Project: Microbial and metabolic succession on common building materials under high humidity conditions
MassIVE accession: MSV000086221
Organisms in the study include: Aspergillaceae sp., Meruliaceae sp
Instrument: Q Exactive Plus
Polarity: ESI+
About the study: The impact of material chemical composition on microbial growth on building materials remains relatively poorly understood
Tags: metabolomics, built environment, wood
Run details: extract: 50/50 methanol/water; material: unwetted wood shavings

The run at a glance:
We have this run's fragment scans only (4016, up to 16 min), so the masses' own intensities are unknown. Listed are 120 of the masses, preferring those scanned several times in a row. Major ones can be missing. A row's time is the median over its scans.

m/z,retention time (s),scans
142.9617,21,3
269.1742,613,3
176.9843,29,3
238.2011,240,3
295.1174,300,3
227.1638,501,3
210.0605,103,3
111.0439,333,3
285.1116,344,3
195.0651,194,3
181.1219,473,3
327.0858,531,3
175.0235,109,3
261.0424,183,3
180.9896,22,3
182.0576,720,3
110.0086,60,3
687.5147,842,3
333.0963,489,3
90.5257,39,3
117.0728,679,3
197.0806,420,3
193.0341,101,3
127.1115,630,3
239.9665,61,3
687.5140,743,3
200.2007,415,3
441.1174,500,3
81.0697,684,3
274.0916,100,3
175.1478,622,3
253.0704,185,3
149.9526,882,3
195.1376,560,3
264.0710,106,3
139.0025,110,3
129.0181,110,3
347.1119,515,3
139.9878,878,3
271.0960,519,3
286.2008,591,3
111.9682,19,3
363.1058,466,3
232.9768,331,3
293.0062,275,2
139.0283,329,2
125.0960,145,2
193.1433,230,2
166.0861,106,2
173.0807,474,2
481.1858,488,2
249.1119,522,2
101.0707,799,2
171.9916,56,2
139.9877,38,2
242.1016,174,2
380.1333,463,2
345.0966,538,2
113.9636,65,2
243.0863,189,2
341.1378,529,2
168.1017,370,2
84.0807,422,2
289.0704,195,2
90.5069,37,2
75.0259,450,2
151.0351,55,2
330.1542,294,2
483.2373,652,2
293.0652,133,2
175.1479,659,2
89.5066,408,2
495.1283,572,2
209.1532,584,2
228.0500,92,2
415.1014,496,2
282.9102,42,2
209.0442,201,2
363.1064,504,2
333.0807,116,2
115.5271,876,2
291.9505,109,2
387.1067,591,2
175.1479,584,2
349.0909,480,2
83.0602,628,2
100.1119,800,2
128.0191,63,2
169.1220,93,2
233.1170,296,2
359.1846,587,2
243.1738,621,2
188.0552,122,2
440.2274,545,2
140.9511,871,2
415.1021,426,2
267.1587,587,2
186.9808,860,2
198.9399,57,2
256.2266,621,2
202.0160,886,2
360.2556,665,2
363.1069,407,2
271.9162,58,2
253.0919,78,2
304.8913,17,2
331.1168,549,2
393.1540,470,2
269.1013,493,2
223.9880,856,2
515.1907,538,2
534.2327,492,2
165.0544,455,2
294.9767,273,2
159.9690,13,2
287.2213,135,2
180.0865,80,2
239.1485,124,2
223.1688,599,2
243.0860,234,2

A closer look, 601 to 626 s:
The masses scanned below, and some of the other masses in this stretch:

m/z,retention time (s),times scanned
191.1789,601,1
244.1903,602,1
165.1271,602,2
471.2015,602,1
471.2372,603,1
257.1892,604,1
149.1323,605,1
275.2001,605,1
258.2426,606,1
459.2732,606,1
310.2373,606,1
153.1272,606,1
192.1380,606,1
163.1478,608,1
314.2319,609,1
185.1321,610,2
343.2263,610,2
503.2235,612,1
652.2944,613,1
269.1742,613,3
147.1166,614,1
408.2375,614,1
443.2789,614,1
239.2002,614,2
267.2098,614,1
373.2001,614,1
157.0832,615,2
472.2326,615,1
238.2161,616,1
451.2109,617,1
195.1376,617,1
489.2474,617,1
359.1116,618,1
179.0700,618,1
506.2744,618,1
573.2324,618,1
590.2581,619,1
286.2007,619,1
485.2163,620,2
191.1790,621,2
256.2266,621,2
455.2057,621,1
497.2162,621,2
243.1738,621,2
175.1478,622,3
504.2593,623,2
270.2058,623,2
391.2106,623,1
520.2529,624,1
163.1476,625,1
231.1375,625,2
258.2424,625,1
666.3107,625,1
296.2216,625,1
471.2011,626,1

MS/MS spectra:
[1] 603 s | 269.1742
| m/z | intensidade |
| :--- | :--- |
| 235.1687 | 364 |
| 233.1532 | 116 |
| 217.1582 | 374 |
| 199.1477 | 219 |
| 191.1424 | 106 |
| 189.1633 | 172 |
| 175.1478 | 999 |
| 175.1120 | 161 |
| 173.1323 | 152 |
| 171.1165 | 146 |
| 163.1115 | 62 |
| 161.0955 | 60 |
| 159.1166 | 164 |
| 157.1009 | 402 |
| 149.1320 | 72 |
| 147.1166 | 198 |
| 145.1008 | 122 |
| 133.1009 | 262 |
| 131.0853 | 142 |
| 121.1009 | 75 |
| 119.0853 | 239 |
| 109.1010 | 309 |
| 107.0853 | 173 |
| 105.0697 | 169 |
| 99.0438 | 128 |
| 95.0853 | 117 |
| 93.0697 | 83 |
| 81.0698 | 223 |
Ion formula C15H25O4+; adduct and structure open. Confidence 0.97.
Assigned peaks: 81.0698 C6H9+ (loss of C9H16O4); 93.0697 C7H9+ (loss of C8H16O4); 95.0853 C7H11+ (loss of C8H14O4); 99.0438 C5H7O2+ (loss of C10H18O2); 105.0697 C8H9+ (loss of C7H16O4); 107.0853 C8H11+ (loss of C7H14O4); 109.1010 C8H13+ (loss of C7H12O4); 119.0853 C9H11+ (loss of C6H14O4); 121.1009 C9H13+ (loss of C6H12O4); 131.0853 C10H11+; 133.1009 C10H13+ (loss of C5H12O4); 145.1008 C11H13+; 147.1166 C11H15+ (loss of C4H10O4); 149.1320 C11H17+ (loss of C4H8O4); 157.1009 C12H13+; 159.1166 C12H15+; 163.1115 C11H15O+ (loss of C4H10O3); 171.1165 C13H15+; 173.1323 C13H17+; 175.1120 C12H15O+; 175.1478 C13H19+ (loss of C2H6O4); 189.1633 C14H21+ (loss of CH4O4); 191.1424 C13H19O+ (loss of C2H6O3); 233.1532 C15H21O2+ (loss of 2 H2O)

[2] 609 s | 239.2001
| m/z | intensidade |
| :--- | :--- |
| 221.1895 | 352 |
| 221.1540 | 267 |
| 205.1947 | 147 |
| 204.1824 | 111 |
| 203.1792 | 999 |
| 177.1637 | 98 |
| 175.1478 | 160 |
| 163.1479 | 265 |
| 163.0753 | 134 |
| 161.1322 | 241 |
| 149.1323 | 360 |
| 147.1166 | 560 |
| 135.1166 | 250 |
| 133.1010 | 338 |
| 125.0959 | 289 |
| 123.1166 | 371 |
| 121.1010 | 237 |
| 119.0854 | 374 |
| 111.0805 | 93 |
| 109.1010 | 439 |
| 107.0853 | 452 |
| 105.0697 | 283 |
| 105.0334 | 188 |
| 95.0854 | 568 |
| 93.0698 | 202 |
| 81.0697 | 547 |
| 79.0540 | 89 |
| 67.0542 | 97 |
C15H27O2+; most likely C15H26O2 as [M+H]+. No structure assigned. Confidence 0.94. Likely class: Prenol lipids.
Assigned peaks: 67.0542 C5H7+ (loss of C10H20O2); 79.0540 C6H7+ (loss of C9H20O2); 81.0697 C6H9+ (loss of C9H18O2); 93.0698 C7H9+ (loss of C8H18O2); 95.0854 C7H11+ (loss of C8H16O2); 105.0697 C8H9+; 107.0853 C8H11+ (loss of C7H16O2); 109.1010 C8H13+ (loss of C7H14O2); 111.0805 C7H11O+ (loss of C8H16O); 119.0854 C9H11+; 121.1010 C9H13+ (loss of C6H14O2); 123.1166 C9H15+ (loss of C6H12O2); 125.0959 C8H13O+ (loss of C7H14O); 135.1166 C10H15+ (loss of C5H12O2); 149.1323 C11H17+ (loss of C4H10O2); 161.1322 C12H17+; 163.1479 C12H19+ (loss of C3H8O2); 175.1478 C13H19+; 177.1637 C13H21+ (loss of C2H6O2); 203.1792 C15H23+ (loss of 2 H2O); 221.1895 C15H25O+ (loss of H2O)

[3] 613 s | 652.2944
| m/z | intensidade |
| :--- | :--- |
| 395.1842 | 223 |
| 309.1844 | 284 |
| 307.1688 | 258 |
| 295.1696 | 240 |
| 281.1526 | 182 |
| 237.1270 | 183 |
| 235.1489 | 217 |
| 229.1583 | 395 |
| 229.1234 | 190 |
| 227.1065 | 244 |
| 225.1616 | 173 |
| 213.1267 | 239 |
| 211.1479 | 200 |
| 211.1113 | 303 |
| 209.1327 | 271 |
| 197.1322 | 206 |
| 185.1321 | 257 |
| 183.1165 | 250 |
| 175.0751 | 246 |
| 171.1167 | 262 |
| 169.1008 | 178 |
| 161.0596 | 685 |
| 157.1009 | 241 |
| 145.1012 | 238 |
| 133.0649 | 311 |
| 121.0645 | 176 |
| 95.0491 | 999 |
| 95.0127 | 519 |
Best ion formula, uncertain: C32H46NO13+. Confidence 0.59.
Assigned peaks: 95.0127 C5H3O2+; 95.0491 C6H7O+; 121.0645 C8H9O+; 133.0649 C9H9O+; 145.1012 C11H13+; 157.1009 C12H13+; 161.0596 C10H9O2+; 169.1008 C13H13+; 171.1167 C13H15+; 175.0751 C11H11O2+; 183.1165 C14H15+; 185.1321 C14H17+; 197.1322 C15H17+; 209.1327 C16H17+; 211.1113 C15H15O+; 211.1479 C16H19+; 213.1267 C15H17O+; 227.1065 C15H15O2+; 229.1583 C16H21O+; 237.1270 C17H17O+; 281.1526 C19H21O2+; 295.1696 C20H23O2+; 307.1688 C21H23O2+; 309.1844 C21H25O2+; 395.1842 C24H27O5+

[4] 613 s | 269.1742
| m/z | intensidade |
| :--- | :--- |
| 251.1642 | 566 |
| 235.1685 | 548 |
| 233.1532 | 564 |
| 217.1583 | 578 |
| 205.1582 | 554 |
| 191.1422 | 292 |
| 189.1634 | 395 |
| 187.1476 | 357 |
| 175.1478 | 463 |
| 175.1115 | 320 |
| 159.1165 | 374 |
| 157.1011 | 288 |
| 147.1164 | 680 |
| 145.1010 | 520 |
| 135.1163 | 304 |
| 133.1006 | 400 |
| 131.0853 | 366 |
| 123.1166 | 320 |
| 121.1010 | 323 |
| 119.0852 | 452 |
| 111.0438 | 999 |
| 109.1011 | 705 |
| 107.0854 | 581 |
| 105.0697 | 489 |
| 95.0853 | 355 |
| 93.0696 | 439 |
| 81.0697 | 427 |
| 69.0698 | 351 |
Ion formula C15H25O4+; adduct and structure open. Confidence 1.00.
Assigned peaks: 69.0698 C5H9+; 81.0697 C6H9+ (loss of C9H16O4); 93.0696 C7H9+ (loss of C8H16O4); 95.0853 C7H11+ (loss of C8H14O4); 105.0697 C8H9+ (loss of C7H16O4); 107.0854 C8H11+ (loss of C7H14O4); 109.1011 C8H13+ (loss of C7H12O4); 111.0438 C6H7O2+ (loss of C9H18O2); 119.0852 C9H11+ (loss of C6H14O4); 121.1010 C9H13+ (loss of C6H12O4); 123.1166 C9H15+ (loss of C6H10O4); 131.0853 C10H11+; 133.1006 C10H13+ (loss of C5H12O4); 135.1163 C10H15+ (loss of C5H10O4); 145.1010 C11H13+; 147.1164 C11H15+ (loss of C4H10O4); 157.1011 C12H13+; 159.1165 C12H15+; 175.1115 C12H15O+; 175.1478 C13H19+ (loss of C2H6O4); 187.1476 C14H19+; 189.1634 C14H21+ (loss of CH4O4); 191.1422 C13H19O+ (loss of C2H6O3); 205.1582 C14H21O+ (loss of CH2O2 + H2O); 233.1532 C15H21O2+ (loss of 2 H2O); 251.1642 C15H23O3+ (loss of H2O)

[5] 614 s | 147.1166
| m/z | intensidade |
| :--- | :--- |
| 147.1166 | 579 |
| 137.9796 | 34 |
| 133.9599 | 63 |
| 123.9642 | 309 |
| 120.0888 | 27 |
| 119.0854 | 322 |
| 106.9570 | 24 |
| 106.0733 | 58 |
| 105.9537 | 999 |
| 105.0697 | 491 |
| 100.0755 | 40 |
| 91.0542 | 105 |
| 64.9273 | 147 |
Best ion formula, uncertain: C11H15+.

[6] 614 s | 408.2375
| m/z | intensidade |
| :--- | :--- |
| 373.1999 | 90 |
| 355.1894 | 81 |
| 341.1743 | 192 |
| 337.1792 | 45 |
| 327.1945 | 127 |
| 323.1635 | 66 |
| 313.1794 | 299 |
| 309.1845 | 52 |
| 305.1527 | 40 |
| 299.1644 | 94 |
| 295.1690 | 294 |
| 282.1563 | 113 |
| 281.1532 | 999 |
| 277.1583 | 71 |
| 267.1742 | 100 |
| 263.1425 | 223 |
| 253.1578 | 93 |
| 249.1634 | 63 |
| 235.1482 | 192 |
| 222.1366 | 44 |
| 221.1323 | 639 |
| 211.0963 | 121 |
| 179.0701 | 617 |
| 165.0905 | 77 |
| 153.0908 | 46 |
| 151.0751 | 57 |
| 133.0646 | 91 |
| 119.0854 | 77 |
C22H34NO6+; most likely C22H30O6 as [M+NH4]+. No structure assigned. Confidence 0.95.
Possible structures for C22H30O6 [M+NH4]+ (probability): COC(=O)CC(O)CC(O)C=Cc1c(C)ccc2c1C(OC(C)=O)CC(C)C2, p=15%; other, p=85%
Assigned peaks: 119.0854 C9H11+; 133.0646 C9H9O+; 151.0751 C9H11O2+; 153.0908 C9H13O2+; 165.0905 C10H13O2+; 179.0701 C10H11O3+; 211.0963 C11H15O4+ (loss of C11H19NO2); 221.1323 C17H17+; 249.1634 C19H21+; 263.1425 C19H19O+; 267.1742 C19H23O+; 277.1583 C20H21O+; 281.1532 C19H21O2+; 295.1690 C20H23O2+; 299.1644 C19H23O3+; 305.1527 C21H21O2+; 309.1845 C21H25O2+; 313.1794 C20H25O3+; 323.1635 C21H23O3+; 327.1945 C21H27O3+; 337.1792 C22H25O3+; 341.1743 C21H25O4+; 355.1894 C22H27O4+ (loss of 2 H2O + NH3); 373.1999 C22H29O5+ (loss of H2O + NH3)

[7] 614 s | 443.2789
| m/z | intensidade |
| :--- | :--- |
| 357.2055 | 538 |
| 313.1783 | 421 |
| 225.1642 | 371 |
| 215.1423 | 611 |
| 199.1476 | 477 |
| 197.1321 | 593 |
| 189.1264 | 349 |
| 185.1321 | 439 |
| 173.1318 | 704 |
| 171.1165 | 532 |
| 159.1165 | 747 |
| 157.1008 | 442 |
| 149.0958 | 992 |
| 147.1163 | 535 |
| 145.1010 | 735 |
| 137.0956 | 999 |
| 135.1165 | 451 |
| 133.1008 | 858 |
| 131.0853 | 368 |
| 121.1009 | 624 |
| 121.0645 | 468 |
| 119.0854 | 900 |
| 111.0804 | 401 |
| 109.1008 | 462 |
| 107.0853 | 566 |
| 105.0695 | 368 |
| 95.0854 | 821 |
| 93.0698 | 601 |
Ion formula C27H39O5+; adduct and structure open. Confidence 1.00.
Assigned peaks: 93.0698 C7H9+; 95.0854 C7H11+; 105.0695 C8H9+; 107.0853 C8H11+; 109.1008 C8H13+; 111.0804 C7H11O+; 119.0854 C9H11+; 121.0645 C8H9O+; 121.1009 C9H13+; 131.0853 C10H11+; 133.1008 C10H13+; 135.1165 C10H15+; 137.0956 C9H13O+; 145.1010 C11H13+; 147.1163 C11H15+; 149.0958 C10H13O+; 157.1008 C12H13+; 159.1165 C12H15+; 171.1165 C13H15+; 173.1318 C13H17+; 185.1321 C14H17+; 189.1264 C13H17O+; 197.1321 C15H17+; 199.1476 C15H19+; 215.1423 C15H19O+; 225.1642 C17H21+; 313.1783 C20H25O3+ (loss of C7H14O2); 357.2055 C22H29O4+ (loss of C5H10O)

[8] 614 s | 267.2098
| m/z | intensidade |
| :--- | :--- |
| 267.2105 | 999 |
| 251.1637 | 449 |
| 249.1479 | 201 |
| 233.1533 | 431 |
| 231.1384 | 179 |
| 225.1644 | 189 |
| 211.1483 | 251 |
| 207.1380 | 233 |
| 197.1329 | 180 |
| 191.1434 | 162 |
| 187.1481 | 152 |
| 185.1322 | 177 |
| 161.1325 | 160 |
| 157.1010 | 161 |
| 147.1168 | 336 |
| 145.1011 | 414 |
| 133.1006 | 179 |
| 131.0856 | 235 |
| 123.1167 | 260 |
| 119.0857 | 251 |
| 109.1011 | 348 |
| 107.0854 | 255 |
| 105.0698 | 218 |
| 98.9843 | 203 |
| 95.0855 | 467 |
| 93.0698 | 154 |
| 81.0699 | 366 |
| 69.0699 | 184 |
Best ion formula, uncertain: C20H27+. Confidence 0.69.
Assigned peaks: 69.0699 C5H9+ (loss of C15H18); 81.0699 C6H9+ (loss of C14H18); 93.0698 C7H9+ (loss of C13H18); 95.0855 C7H11+ (loss of C13H16); 105.0698 C8H9+ (loss of C12H18); 107.0854 C8H11+ (loss of C12H16); 109.1011 C8H13+ (loss of C12H14); 119.0857 C9H11+ (loss of C11H16); 123.1167 C9H15+ (loss of C11H12); 131.0856 C10H11+ (loss of C10H16); 133.1006 C10H13+ (loss of C10H14); 145.1011 C11H13+ (loss of C9H14); 147.1168 C11H15+ (loss of C9H12); 157.1010 C12H13+ (loss of C8H14); 161.1325 C12H17+ (loss of C8H10); 185.1322 C14H17+ (loss of C6H10); 187.1481 C14H19+ (loss of C6H8); 197.1329 C15H17+ (loss of C5H10); 211.1483 C16H19+ (loss of C4H8); 225.1644 C17H21+ (loss of C3H6); 267.2105 C20H27+ (precursor)

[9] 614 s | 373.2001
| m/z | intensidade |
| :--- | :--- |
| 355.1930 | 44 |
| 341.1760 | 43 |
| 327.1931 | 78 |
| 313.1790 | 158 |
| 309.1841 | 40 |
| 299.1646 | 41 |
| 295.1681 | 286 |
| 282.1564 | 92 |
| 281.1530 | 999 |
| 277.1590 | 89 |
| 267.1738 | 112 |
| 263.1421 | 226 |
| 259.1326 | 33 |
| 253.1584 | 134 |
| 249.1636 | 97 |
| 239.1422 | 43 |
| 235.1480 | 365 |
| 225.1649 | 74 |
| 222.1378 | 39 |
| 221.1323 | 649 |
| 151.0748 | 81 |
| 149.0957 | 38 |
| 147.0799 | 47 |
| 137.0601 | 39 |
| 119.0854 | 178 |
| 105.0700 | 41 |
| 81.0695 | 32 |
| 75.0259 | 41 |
Appears at about the same time as scan 6, and together they fit one molecule, C22H30O6, as [M+NH4]+ there and [M+H-H2O]+ here. That would make the ion C22H29O5+.
Assigned peaks: 105.0700 C8H9+; 119.0854 C9H11+; 147.0799 C10H11O+; 151.0748 C9H11O2+; 221.1323 C17H17+ (loss of C5H12O5); 235.1480 C18H19+ (loss of C4H10O5); 239.1422 C17H19O+ (loss of C5H10O4); 249.1636 C19H21+ (loss of C3H8O5); 253.1584 C18H21O+ (loss of C4H8O4); 263.1421 C19H19O+; 267.1738 C19H23O+ (loss of C3H6O4); 277.1590 C20H21O+; 281.1530 C19H21O2+ (loss of C3H8O3); 295.1681 C20H23O2+ (loss of C2H6O3); 299.1646 C19H23O3+ (loss of C3H6O2); 313.1790 C20H25O3+ (loss of C2H4O2)

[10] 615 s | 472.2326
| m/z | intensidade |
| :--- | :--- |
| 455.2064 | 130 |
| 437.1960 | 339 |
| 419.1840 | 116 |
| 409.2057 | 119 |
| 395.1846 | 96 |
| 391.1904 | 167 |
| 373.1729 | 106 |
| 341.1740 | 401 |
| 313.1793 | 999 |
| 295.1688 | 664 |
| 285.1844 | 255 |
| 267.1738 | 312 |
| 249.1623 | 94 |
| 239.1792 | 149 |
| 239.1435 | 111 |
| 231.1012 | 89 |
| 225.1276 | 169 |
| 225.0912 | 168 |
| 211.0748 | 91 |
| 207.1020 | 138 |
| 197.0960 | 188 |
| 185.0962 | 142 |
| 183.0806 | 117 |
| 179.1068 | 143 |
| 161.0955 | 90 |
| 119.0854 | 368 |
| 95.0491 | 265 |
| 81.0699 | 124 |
Best ion formula, uncertain: C26H34NO7+. Confidence 0.84.
Assigned peaks: 81.0699 C6H9+; 95.0491 C6H7O+; 119.0854 C9H11+; 161.0955 C11H13O+; 179.1068 C11H15O2+; 183.0806 C13H11O+; 185.0962 C13H13O+; 197.0960 C14H13O+; 207.1020 C12H15O3+; 211.0748 C14H11O2+; 225.0912 C15H13O2+; 225.1276 C16H17O+; 231.1012 C14H15O3+; 239.1435 C17H19O+; 239.1792 C18H23+; 267.1738 C19H23O+; 285.1844 C19H25O2+ (loss of C7H9NO5); 295.1688 C20H23O2+ (loss of C6H11NO5); 313.1793 C20H25O3+ (loss of C6H9NO4); 341.1740 C21H25O4+ (loss of C5H9NO3); 391.1904 C25H27O4+; 395.1846 C24H27O5+ (loss of C2H7NO2); 419.1840 C26H27O5+ (loss of 2 H2O + NH3); 437.1960 C26H29O6+ (loss of H2O + NH3); 455.2064 C26H31O7+ (loss of NH3)

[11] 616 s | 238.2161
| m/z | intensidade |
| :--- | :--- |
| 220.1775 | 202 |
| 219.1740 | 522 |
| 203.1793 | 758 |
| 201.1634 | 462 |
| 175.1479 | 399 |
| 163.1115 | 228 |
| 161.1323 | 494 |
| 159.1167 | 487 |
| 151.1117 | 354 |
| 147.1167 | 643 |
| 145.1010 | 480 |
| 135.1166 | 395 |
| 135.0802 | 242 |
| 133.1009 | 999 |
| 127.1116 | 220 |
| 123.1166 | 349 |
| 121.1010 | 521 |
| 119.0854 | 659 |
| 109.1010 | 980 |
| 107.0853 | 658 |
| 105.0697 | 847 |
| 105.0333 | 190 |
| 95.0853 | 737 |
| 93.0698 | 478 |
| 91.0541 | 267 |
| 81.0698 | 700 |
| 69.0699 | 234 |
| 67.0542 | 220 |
C15H28NO+; most likely C15H24O as [M+NH4]+. No structure assigned. Confidence 0.97.
Assigned peaks: 67.0542 C5H7+ (loss of C10H21NO); 69.0699 C5H9+ (loss of C10H19NO); 81.0698 C6H9+ (loss of C9H19NO); 91.0541 C7H7+; 93.0698 C7H9+ (loss of C8H19NO); 95.0853 C7H11+ (loss of C8H17NO); 105.0697 C8H9+; 107.0853 C8H11+ (loss of C7H17NO); 109.1010 C8H13+ (loss of C7H15NO); 119.0854 C9H11+; 121.1010 C9H13+ (loss of C6H15NO); 123.1166 C9H15+ (loss of C6H13NO); 127.1116 C8H15O+ (loss of C7H13N); 135.1166 C10H15+ (loss of C5H13NO); 151.1117 C10H15O+ (loss of C5H13N); 161.1323 C12H17+; 175.1479 C13H19+; 203.1793 C15H23+ (loss of H2O + NH3)

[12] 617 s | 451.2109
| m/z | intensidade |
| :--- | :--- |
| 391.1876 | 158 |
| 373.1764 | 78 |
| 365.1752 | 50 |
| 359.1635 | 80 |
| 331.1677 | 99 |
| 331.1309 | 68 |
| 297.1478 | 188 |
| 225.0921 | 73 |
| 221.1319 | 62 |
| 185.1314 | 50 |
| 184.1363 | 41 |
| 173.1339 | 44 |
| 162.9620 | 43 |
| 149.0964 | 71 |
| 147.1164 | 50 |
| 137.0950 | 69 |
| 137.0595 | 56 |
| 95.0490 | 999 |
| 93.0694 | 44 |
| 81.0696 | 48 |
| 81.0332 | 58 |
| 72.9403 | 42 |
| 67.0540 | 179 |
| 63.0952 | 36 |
Best ion formula, uncertain: C27H31O6+. Confidence 0.69.
Assigned peaks: 67.0540 C5H7+; 81.0332 C5H5O+; 81.0696 C6H9+; 93.0694 C7H9+; 95.0490 C6H7O+; 137.0595 C8H9O2+; 137.0950 C9H13O+; 147.1164 C11H15+; 149.0964 C10H13O+; 185.1314 C14H17+; 221.1319 C17H17+; 297.1478 C19H21O3+ (loss of C8H10O3); 331.1677 C23H23O2+ (loss of C4H8O4); 359.1635 C24H23O3+ (loss of C3H8O3); 365.1752 C23H25O4+ (loss of C4H6O2)

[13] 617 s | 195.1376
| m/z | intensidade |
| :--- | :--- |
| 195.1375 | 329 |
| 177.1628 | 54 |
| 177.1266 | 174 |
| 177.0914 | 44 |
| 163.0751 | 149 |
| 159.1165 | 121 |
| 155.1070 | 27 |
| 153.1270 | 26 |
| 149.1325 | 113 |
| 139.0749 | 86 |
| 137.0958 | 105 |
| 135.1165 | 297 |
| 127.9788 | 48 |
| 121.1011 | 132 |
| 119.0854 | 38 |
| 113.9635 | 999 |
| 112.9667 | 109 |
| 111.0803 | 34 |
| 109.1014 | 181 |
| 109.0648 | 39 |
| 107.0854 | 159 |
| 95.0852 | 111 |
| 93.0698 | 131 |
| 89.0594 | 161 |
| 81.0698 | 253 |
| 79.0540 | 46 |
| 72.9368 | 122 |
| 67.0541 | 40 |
Ion formula C12H19O2+; adduct and structure open. Confidence 1.00.
Assigned peaks: 67.0541 C5H7+ (loss of C7H12O2); 79.0540 C6H7+ (loss of C6H12O2); 81.0698 C6H9+ (loss of C6H10O2); 93.0698 C7H9+ (loss of C5H10O2); 95.0852 C7H11+ (loss of C5H8O2); 107.0854 C8H11+ (loss of C4H8O2); 109.1014 C8H13+ (loss of C4H6O2); 121.1011 C9H13+ (loss of C3H6O2); 135.1165 C10H15+ (loss of C2H4O2); 137.0958 C9H13O+ (loss of C3H6O); 139.0749 C8H11O2+ (loss of C4H8); 149.1325 C11H17+ (loss of CH2O2); 159.1165 C12H15+ (loss of 2 H2O); 177.1266 C12H17O+ (loss of H2O); 195.1375 C12H19O2+ (precursor)

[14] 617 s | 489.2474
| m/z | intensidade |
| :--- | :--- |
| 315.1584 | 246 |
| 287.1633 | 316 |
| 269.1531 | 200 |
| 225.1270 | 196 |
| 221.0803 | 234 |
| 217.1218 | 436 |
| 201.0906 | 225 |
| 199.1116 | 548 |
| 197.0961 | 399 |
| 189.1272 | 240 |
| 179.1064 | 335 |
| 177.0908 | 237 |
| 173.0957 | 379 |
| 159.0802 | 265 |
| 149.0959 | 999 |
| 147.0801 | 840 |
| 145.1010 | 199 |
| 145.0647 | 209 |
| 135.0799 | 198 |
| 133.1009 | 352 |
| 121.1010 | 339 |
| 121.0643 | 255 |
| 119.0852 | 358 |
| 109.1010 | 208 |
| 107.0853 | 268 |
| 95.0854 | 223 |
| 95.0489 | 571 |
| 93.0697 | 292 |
C27H37O8+; most likely C27H36O8 as [M+H]+. No structure assigned. Confidence 0.75.
Assigned peaks: 93.0697 C7H9+; 95.0489 C6H7O+; 95.0854 C7H11+; 107.0853 C8H11+; 109.1010 C8H13+; 119.0852 C9H11+; 121.0643 C8H9O+; 121.1010 C9H13+; 133.1009 C10H13+; 135.0799 C9H11O+; 145.0647 C10H9O+; 145.1010 C11H13+; 147.0801 C10H11O+; 149.0959 C10H13O+; 159.0802 C11H11O+; 173.0957 C12H13O+; 177.0908 C11H13O2+; 179.1064 C11H15O2+; 189.1272 C13H17O+; 197.0961 C14H13O+; 199.1116 C14H15O+; 201.0906 C13H13O2+; 217.1218 C14H17O2+; 221.0803 C12H13O4+; 225.1270 C16H17O+; 269.1531 C18H21O2+; 287.1633 C18H23O3+; 315.1584 C19H23O4+ (loss of C8H14O4)

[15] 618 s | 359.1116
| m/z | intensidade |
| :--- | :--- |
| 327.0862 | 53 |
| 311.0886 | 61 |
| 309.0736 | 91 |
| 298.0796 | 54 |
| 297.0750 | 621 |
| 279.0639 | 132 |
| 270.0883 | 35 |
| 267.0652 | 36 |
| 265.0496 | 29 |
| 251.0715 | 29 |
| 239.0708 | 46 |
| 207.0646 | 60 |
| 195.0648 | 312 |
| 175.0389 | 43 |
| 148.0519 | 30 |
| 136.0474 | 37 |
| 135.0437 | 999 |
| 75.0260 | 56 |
C19H19O7+; most likely C19H18O7 as [M+H]+. No structure assigned. Confidence 0.88.
Possible structures for C19H18O7 [M+H]+ (probability): COC(=O)c1cc(OC)c2c(c1)C(CO)C(c1ccc3c(c1)OCO3)O2, p=43%; other, p=57%
Assigned peaks: 135.0437 C8H7O2+; 175.0389 C10H7O3+ (loss of C9H12O4); 195.0648 C10H11O4+ (loss of C9H8O3); 207.0646 C11H11O4+ (loss of C8H8O3); 239.0708 C15H11O3+ (loss of C4H8O4); 279.0639 C17H11O4+; 297.0750 C17H13O5+ (loss of C2H6O2); 327.0862 C18H15O6+ (loss of CH4O)

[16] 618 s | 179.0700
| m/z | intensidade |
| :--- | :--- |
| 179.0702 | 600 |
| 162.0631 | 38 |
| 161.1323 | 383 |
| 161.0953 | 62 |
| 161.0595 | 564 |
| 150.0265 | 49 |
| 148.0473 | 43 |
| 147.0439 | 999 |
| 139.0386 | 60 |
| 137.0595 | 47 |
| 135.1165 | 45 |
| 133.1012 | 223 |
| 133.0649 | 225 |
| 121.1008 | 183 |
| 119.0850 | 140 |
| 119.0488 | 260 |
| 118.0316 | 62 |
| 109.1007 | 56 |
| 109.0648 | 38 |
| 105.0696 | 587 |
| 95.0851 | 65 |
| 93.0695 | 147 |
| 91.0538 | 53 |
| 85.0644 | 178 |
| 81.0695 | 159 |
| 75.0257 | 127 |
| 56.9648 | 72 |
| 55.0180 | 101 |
[M+H]+ of C10H10O3. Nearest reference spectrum Coniferyl aldehyde, COc1cc(C=CC=O)ccc1O; the fit is partial, so an isomer is as likely. Compound class: Benzenoids / Phenols.
Assigned peaks: 55.0180 C3H3O+ (loss of C7H8O2); 91.0538 C7H7+ (loss of C3H4O3); 93.0695 C7H9+ (loss of C3H2O3); 95.0851 C7H11+ (loss of C3O3); 105.0696 C8H9+ (loss of C2H2O3); 109.0648 C7H9O+ (loss of C3H2O2); 119.0488 C8H7O+ (loss of C2H4O2); 133.0649 C9H9O+ (loss of CH2O2); 137.0595 C8H9O2+ (loss of C2H2O); 147.0439 C9H7O2+ (loss of CH4O); 161.0595 C10H9O2+ (loss of H2O); 179.0702 C10H11O3+ (precursor)

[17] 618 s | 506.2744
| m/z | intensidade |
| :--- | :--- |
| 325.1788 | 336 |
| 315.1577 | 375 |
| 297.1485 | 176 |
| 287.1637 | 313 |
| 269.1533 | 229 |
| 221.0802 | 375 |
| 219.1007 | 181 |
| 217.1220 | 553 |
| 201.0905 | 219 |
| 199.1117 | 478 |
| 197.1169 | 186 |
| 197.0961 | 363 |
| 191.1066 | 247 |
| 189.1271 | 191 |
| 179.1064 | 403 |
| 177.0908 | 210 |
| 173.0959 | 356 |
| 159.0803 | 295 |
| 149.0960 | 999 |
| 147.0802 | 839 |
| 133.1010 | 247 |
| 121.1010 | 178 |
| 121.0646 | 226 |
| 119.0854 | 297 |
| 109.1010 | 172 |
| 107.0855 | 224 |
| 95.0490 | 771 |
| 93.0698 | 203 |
Elutes with scan 14, and the two masses fit one molecule, C27H36O8, as [M+H]+ there and [M+NH4]+ here. So this ion is probably C27H40NO8+.
Assigned peaks: 93.0698 C7H9+; 95.0490 C6H7O+; 107.0855 C8H11+; 109.1010 C8H13+; 119.0854 C9H11+; 121.0646 C8H9O+; 121.1010 C9H13+; 133.1010 C10H13+; 147.0802 C10H11O+; 149.0960 C10H13O+; 159.0803 C11H11O+; 173.0959 C12H13O+; 177.0908 C11H13O2+; 179.1064 C11H15O2+; 189.1271 C13H17O+; 191.1066 C12H15O2+; 197.0961 C14H13O+; 197.1169 C11H17O3+; 199.1117 C14H15O+; 201.0905 C13H13O2+; 217.1220 C14H17O2+; 219.1007 C13H15O3+; 221.0802 C12H13O4+; 269.1533 C18H21O2+; 287.1637 C18H23O3+; 297.1485 C19H21O3+; 315.1577 C19H23O4+ (loss of C8H17NO4); 325.1788 C21H25O3+ (loss of C6H15NO5)

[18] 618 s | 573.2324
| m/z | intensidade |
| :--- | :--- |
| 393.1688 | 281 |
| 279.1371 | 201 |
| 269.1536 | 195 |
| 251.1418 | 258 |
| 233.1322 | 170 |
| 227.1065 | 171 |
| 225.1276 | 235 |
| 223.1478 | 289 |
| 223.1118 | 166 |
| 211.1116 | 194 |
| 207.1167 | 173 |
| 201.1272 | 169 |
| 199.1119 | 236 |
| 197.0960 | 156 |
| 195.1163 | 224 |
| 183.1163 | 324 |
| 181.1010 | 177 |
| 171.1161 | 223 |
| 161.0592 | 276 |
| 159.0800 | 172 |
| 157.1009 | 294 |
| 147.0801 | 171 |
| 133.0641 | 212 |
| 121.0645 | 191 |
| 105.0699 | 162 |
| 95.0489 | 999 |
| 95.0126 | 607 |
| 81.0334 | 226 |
Best ion formula, uncertain: C30H37O11+. Confidence 0.88.
Assigned peaks: 81.0334 C5H5O+; 95.0126 C5H3O2+; 95.0489 C6H7O+; 105.0699 C8H9+; 121.0645 C8H9O+; 133.0641 C9H9O+; 147.0801 C10H11O+; 157.1009 C12H13+; 159.0800 C11H11O+; 161.0592 C10H9O2+; 171.1161 C13H15+; 181.1010 C14H13+; 183.1163 C14H15+; 195.1163 C15H15+; 197.0960 C14H13O+; 199.1119 C14H15O+; 201.1272 C14H17O+; 207.1167 C16H15+; 211.1116 C15H15O+; 223.1118 C16H15O+; 223.1478 C17H19+; 225.1276 C16H17O+; 227.1065 C15H15O2+; 233.1322 C18H17+; 251.1418 C18H19O+; 269.1536 C18H21O2+; 279.1371 C19H19O2+; 393.1688 C24H25O5+ (loss of C6H12O6)

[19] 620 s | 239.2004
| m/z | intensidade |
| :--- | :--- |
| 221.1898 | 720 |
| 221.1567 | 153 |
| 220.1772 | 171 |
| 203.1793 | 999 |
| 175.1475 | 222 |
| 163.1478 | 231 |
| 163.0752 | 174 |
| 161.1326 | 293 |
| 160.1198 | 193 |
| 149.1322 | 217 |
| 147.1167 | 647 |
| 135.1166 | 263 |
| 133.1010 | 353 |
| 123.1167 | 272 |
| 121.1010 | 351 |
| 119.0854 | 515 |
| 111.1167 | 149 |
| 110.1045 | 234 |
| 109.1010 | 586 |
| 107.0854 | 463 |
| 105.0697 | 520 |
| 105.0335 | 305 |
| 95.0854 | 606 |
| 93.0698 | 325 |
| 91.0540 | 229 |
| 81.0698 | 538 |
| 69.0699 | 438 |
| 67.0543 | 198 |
Ion formula C15H27O2+; adduct and structure open. Confidence 1.00. Likely class: Prenol lipids.
Assigned peaks: 67.0543 C5H7+ (loss of C10H20O2); 69.0699 C5H9+ (loss of C10H18O2); 81.0698 C6H9+ (loss of C9H18O2); 91.0540 C7H7+; 93.0698 C7H9+ (loss of C8H18O2); 95.0854 C7H11+ (loss of C8H16O2); 105.0697 C8H9+; 107.0854 C8H11+ (loss of C7H16O2); 109.1010 C8H13+ (loss of C7H14O2); 111.1167 C8H15+ (loss of C7H12O2); 119.0854 C9H11+; 121.1010 C9H13+ (loss of C6H14O2); 123.1167 C9H15+ (loss of C6H12O2); 135.1166 C10H15+ (loss of C5H12O2); 149.1322 C11H17+ (loss of C4H10O2); 161.1326 C12H17+; 163.1478 C12H19+ (loss of C3H8O2); 175.1475 C13H19+; 203.1793 C15H23+ (loss of 2 H2O); 221.1898 C15H25O+ (loss of H2O)

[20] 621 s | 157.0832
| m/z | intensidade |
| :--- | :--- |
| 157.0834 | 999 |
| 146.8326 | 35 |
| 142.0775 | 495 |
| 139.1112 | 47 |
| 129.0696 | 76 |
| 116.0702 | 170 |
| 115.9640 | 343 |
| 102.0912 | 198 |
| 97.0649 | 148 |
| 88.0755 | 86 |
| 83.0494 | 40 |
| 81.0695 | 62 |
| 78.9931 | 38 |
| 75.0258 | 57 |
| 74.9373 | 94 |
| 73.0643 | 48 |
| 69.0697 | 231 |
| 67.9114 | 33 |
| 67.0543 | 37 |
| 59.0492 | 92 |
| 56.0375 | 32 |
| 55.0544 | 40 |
Best ion formula, uncertain: C6H14NaO3+. This scan alone may not settle the call.

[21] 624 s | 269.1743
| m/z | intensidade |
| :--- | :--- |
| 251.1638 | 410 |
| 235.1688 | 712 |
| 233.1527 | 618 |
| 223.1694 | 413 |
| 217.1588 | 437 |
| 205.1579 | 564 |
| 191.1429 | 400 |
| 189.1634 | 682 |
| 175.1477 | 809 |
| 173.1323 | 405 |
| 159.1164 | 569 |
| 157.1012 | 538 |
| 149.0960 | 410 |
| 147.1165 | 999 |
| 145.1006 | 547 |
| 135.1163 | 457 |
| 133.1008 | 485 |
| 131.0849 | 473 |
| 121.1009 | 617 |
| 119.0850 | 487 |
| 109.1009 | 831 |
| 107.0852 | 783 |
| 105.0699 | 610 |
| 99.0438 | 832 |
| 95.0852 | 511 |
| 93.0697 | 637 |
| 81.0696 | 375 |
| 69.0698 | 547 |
Ion formula C15H25O4+; adduct and structure open. Confidence 1.00.
Assigned peaks: 69.0698 C5H9+; 81.0696 C6H9+ (loss of C9H16O4); 93.0697 C7H9+ (loss of C8H16O4); 95.0852 C7H11+ (loss of C8H14O4); 99.0438 C5H7O2+ (loss of C10H18O2); 105.0699 C8H9+ (loss of C7H16O4); 107.0852 C8H11+ (loss of C7H14O4); 109.1009 C8H13+ (loss of C7H12O4); 119.0850 C9H11+ (loss of C6H14O4); 121.1009 C9H13+ (loss of C6H12O4); 131.0849 C10H11+; 133.1008 C10H13+ (loss of C5H12O4); 135.1163 C10H15+ (loss of C5H10O4); 145.1006 C11H13+; 147.1165 C11H15+ (loss of C4H10O4); 149.0960 C10H13O+ (loss of C5H12O3); 157.1012 C12H13+; 159.1164 C12H15+; 173.1323 C13H17+; 175.1477 C13H19+ (loss of C2H6O4); 189.1634 C14H21+ (loss of CH4O4); 191.1429 C13H19O+ (loss of C2H6O3); 205.1579 C14H21O+ (loss of CH2O2 + H2O); 223.1694 C14H23O2+ (loss of CH2O2); 233.1527 C15H21O2+ (loss of 2 H2O); 251.1638 C15H23O3+ (loss of H2O)

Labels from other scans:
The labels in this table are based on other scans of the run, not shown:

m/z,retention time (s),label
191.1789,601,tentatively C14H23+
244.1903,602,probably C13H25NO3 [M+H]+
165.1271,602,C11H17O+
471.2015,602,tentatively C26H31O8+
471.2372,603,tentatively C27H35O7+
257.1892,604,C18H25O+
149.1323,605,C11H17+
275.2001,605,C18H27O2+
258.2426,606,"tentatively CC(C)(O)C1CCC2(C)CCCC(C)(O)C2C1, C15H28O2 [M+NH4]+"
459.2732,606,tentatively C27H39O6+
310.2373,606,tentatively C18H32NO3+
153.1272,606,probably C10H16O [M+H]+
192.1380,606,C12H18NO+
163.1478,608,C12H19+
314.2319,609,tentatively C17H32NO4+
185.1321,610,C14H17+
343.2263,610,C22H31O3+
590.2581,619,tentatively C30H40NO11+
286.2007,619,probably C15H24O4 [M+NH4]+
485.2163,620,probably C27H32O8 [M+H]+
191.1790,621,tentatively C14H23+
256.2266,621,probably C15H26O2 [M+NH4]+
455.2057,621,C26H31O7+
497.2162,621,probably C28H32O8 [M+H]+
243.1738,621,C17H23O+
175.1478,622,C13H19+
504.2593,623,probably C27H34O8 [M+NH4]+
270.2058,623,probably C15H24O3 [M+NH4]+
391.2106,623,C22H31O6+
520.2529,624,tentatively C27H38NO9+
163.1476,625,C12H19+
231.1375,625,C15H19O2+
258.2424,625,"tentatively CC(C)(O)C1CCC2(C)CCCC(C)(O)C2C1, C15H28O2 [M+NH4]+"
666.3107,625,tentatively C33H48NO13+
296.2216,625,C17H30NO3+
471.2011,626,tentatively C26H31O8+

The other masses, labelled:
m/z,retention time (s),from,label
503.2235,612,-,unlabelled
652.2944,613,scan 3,tentatively C32H46NO13+
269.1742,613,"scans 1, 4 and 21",C15H25O4+
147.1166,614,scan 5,tentatively C11H15+
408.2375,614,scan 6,probably C22H30O6 [M+NH4]+
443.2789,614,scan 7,C27H39O5+
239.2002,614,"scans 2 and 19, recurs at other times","probably C15H26O2 [M+H]+ (perhaps background, or a peak's tail)"
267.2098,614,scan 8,tentatively C20H27+
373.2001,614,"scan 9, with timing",probably [M+H-H2O]+ of the molecule that gives 408.2375 (C22H30O6)
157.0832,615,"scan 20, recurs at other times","tentatively C6H14NaO3+ (perhaps background, or a peak's tail)"
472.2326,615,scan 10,tentatively C26H34NO7+
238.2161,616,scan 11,probably C15H24O [M+NH4]+
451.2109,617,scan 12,tentatively C27H31O6+
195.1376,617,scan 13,C12H19O2+
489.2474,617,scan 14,probably C27H36O8 [M+H]+
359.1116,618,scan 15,probably C19H18O7 [M+H]+
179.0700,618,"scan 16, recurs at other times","tentatively Coniferyl aldehyde or an isomer, C10H10O3 [M+H]+ (perhaps background, or a peak's tail)"
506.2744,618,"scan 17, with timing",probably [M+NH4]+ of the molecule that gives 489.2474 (C27H36O8)
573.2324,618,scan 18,tentatively C30H37O11+

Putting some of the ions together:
- At 614 s, 2 masses probably come from one molecule, C22H30O6: 408.2375 [M+NH4]+ and 373.2001 [M+H-H2O]+.
- At 617 s, 2 masses probably come from one molecule, C27H36O8: 489.2474 [M+H]+ and 506.2744 [M+NH4]+.